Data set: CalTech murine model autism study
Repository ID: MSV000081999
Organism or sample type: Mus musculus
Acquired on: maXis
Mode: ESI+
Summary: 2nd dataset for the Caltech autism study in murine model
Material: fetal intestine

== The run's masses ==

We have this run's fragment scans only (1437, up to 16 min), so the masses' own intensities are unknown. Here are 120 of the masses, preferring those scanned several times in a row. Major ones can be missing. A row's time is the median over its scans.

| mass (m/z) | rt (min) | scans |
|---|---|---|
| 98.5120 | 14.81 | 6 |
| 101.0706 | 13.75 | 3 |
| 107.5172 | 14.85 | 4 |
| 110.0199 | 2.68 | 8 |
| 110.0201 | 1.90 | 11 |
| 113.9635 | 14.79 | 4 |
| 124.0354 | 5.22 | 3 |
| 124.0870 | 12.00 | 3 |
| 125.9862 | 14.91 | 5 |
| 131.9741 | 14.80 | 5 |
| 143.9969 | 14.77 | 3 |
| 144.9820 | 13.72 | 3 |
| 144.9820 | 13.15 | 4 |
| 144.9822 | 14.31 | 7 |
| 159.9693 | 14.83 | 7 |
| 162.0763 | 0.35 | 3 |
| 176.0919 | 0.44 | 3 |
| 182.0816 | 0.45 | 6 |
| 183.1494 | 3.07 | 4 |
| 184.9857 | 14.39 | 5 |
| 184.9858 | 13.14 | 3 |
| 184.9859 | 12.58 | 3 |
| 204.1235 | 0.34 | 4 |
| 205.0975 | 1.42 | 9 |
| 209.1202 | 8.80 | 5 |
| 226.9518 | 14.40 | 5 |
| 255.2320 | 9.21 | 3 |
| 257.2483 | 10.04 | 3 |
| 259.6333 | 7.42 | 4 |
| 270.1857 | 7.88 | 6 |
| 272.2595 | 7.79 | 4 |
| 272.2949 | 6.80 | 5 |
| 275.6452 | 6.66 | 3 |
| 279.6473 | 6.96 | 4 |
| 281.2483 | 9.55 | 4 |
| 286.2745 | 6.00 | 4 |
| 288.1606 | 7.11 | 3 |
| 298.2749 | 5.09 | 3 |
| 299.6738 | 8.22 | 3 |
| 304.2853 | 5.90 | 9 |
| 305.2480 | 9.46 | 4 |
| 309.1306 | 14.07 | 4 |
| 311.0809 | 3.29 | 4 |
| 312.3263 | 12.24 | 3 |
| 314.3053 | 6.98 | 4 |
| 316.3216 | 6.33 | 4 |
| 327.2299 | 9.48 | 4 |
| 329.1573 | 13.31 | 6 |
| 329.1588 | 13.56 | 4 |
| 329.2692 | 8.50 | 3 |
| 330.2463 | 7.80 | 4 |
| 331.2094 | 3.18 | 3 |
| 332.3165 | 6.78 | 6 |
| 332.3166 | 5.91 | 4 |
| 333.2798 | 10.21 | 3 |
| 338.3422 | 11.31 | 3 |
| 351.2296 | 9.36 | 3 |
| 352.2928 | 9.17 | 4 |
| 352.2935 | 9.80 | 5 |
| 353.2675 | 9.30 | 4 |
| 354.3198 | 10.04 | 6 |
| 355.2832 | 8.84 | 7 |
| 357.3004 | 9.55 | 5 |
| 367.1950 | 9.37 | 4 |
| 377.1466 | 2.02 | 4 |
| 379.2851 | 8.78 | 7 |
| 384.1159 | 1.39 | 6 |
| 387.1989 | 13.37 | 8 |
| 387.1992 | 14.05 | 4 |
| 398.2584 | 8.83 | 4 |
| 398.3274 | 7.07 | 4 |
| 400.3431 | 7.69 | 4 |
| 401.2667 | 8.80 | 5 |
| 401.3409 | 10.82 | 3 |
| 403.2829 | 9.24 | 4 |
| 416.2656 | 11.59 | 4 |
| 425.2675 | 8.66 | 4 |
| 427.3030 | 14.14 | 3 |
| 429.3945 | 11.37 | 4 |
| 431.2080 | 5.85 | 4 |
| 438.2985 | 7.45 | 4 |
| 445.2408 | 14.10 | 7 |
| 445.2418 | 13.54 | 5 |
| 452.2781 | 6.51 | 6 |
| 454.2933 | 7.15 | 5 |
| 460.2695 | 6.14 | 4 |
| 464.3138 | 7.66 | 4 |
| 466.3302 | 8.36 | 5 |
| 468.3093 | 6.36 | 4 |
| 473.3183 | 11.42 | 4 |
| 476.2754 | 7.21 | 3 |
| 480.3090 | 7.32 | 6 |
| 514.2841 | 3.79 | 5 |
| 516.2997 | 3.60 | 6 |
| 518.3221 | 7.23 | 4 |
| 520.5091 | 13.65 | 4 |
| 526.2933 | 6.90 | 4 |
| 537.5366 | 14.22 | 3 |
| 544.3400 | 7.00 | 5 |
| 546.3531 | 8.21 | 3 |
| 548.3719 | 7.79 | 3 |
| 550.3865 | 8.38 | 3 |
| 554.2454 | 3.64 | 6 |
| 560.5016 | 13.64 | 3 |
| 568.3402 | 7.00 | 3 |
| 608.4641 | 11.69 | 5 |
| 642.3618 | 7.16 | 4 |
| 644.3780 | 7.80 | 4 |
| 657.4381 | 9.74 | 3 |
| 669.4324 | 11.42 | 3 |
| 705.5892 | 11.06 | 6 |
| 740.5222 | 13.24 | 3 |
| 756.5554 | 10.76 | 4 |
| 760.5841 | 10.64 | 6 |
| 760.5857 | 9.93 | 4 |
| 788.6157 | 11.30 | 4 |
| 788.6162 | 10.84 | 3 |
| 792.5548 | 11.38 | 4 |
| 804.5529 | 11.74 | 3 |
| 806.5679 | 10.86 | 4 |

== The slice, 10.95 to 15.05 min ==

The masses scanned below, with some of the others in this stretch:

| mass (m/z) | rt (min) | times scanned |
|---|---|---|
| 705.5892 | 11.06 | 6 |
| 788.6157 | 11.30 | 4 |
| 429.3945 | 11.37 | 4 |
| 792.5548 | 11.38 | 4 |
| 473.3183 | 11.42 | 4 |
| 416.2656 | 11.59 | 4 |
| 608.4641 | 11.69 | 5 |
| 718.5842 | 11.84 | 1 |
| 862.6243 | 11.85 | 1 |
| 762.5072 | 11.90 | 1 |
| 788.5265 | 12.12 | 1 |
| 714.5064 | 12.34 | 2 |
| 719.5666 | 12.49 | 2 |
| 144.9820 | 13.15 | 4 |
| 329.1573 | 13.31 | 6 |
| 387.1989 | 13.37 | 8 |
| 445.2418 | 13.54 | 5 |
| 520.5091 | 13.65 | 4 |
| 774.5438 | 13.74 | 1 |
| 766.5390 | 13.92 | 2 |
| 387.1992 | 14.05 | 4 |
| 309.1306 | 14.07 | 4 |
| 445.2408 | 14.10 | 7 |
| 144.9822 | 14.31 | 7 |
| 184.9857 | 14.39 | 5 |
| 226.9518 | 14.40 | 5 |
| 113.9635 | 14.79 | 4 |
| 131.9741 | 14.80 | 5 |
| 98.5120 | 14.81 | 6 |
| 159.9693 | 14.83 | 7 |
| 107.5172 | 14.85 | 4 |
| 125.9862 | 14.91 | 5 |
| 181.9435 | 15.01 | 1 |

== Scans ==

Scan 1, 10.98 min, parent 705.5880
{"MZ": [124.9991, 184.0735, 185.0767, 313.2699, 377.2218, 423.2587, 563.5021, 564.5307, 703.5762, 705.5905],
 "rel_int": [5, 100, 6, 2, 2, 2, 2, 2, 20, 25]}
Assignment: SM 34:0;O2, C39H81N2O6P, [M+H]+; sphingomyelin by its class-specific fragments.
Assigned peaks: 184.0735: C5H15NO4P+; 705.5905: C39H82N2O6P+ precursor

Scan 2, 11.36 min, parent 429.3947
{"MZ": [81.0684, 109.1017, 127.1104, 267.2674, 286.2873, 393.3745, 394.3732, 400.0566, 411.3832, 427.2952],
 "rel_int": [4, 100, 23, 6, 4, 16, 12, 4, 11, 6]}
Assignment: C26H53O4+; most likely C26H52O4 as [M+H]+. No structure assigned. Confidence 0.95. Class: Fatty Acyls.
Assigned peaks: 109.1017: C8H13+; 127.1104: C8H15O+; 267.2674: C18H35O+; 393.3745: C26H49O2+; 411.3832: C26H51O3+

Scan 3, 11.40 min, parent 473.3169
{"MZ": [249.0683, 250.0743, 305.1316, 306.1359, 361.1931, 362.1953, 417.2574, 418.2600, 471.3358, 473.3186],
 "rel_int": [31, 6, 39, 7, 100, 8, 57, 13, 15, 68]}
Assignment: C29H46O3P+; most likely C29H45O3P as [M+H]+. No structure assigned. Confidence 0.91. Class: Benzene and substituted derivatives.
Assigned peaks: 305.1316: C17H22O3P+; 361.1931: C21H30O3P+; 417.2574: C25H38O3P+; 473.3186: C29H46O3P+ precursor
Ranked candidates for C29H45O3P [M+H]+: CC(C)(C)c1ccc(OP(C)(=O)Oc2ccc(C(C)(C)C)cc2C(C)(C)C)c(C(C)(C)C)c1 (25%); bis(2,4-ditert-butylphenyl) methyl phosphite, COP(Oc1ccc(C(C)(C)C)cc1C(C)(C)C)Oc1ccc(C(C)(C)C)cc1C(C)(C)C (14%); Cc1cc(C(C)(C)C)c(OP(O)Oc2ccc(C(C)(C)C)cc2C(C)(C)C)c(C(C)(C)C)c1 (11%); not listed (50%)

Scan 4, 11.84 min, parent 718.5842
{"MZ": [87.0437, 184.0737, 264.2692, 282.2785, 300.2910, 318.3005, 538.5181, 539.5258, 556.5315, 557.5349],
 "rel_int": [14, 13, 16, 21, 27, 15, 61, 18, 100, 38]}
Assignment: C40H80NO9+; most likely C40H79NO9 as [M+H]+. No structure assigned. Confidence 0.95. Class: Fatty Acyls.
Assigned peaks: 87.0437: C4H7O2+; 264.2692: C18H34N+; 282.2785: C18H36NO+; 300.2910: C18H38NO2+; 318.3005: C18H40NO3+; 538.5181: C34H68NO3+; 556.5315: C34H70NO4+

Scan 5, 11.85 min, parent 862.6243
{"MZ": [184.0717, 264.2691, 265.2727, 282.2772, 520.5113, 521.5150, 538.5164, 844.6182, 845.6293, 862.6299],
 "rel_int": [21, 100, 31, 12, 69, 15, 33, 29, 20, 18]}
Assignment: C46H87NO13, [M+H]+: Hex2Cer 18:1;O2/16:0 or an isomer (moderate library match). Belongs to dihexosylceramide.
Assigned peaks: 264.2691: C18H34N+; 282.2772: C18H36NO+; 520.5113: C34H66NO2+; 538.5164: C34H68NO3+; 844.6182: C46H86NO12+

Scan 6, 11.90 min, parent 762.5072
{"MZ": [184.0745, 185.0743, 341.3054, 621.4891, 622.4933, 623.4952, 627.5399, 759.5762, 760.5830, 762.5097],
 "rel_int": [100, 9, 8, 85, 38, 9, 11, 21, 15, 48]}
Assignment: Ion formula C43H73NO8P+; adduct and structure open. Confidence 0.98. Class: Glycerophospholipids.
Assigned peaks: 341.3054: C21H41O3+; 621.4891: C41H65O4+; 762.5097: C43H73NO8P+ precursor

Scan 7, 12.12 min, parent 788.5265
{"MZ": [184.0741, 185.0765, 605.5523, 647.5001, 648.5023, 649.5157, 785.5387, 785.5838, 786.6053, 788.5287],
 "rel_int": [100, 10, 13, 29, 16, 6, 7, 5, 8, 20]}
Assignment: Ion formula C45H75NO8P+; adduct and structure open. Confidence 0.92. Class: Glycerophospholipids.
Assigned peaks: 649.5157: C43H69O4+; 788.5287: C45H75NO8P+ precursor

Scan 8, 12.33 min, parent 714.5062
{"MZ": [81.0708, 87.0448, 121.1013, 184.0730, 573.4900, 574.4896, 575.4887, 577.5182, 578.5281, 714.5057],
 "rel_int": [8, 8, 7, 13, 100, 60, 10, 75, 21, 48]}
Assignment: Ion formula C39H73NO8P+; adduct and structure open. Confidence 1.00. Class: Glycerophospholipids.
Assigned peaks: 81.0708: C6H9+; 87.0448: C4H7O2+; 121.1013: C9H13+; 184.0730: C5H15NO4P+; 573.4900: C37H65O4+; 577.5182: C37H69O4+; 714.5057: C39H73NO8P+ precursor

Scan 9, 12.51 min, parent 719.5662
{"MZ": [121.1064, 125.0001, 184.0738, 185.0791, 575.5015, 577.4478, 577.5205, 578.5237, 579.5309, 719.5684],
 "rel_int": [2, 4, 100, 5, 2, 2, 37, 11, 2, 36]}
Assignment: C39H80N2O7P+; most likely C39H79N2O7P as [M+H]+. No structure assigned. Confidence 0.87.
Assigned peaks: 184.0738: C5H15NO4P+; 719.5684: C39H80N2O7P+ precursor

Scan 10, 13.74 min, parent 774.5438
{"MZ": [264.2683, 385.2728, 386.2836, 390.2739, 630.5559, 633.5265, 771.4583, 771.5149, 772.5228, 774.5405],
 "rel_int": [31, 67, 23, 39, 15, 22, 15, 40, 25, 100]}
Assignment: Tentative composition C45H77NO7P+. Confidence 0.74. Class: Glycerophospholipids.
Assigned peaks: 264.2683: C18H34N+; 390.2739: C20H41NO4P+; 633.5265: C43H69O3+; 774.5405: C45H77NO7P+ precursor

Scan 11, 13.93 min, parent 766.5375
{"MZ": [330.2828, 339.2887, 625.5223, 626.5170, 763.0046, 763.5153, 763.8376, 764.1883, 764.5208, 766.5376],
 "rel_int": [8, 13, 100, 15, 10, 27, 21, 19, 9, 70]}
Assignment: Lipid: PE 38:5 (C43H76NO8P, [M+H]+).
Assigned peaks: 339.2887: C21H39O3+; 625.5223: C41H69O4+; 766.5376: C43H77NO8P+ precursor

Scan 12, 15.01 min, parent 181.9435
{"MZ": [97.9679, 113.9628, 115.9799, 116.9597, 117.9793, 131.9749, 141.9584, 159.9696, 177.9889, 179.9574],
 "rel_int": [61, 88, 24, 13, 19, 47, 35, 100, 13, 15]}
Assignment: Likely inorganic or metal-containing ion. Confidence 0.80.

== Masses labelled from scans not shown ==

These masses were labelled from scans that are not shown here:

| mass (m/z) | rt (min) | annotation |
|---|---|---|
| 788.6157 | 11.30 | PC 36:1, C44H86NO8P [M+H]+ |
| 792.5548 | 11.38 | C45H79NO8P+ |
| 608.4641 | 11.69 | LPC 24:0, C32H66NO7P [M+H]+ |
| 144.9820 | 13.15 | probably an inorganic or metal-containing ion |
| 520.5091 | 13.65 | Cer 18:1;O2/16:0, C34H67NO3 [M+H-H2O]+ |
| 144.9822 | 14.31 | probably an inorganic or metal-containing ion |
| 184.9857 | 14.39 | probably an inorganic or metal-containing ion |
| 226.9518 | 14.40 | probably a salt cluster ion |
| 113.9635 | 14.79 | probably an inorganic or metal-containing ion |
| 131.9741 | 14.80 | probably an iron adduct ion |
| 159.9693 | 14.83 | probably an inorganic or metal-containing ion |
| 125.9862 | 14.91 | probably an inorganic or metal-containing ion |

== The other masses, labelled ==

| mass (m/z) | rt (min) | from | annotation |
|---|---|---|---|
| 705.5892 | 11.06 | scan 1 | SM 34:0;O2, C39H81N2O6P [M+H]+ |
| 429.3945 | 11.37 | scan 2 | probably C26H52O4 [M+H]+ |
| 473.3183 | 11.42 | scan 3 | probably C29H45O3P [M+H]+ |
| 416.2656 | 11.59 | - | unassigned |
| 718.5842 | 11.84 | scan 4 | probably C40H79NO9 [M+H]+ |
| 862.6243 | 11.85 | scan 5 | tentatively Hex2Cer 18:1;O2/16:0 or an isomer, C46H87NO13 [M+H]+ |
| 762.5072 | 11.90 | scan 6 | C43H73NO8P+ |
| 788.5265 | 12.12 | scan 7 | C45H75NO8P+ |
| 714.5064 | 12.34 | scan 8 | C39H73NO8P+ |
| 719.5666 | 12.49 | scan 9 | probably C39H79N2O7P [M+H]+ |
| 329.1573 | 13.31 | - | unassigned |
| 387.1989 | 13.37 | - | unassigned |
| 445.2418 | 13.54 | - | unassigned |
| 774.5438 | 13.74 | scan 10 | tentatively C45H77NO7P+ |
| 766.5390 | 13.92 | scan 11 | PE 38:5, C43H76NO8P [M+H]+ |
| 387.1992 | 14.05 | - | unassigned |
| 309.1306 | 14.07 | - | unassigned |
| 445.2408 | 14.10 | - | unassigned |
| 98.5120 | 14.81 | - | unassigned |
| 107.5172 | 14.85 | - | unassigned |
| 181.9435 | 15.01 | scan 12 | probably an inorganic or metal-containing ion |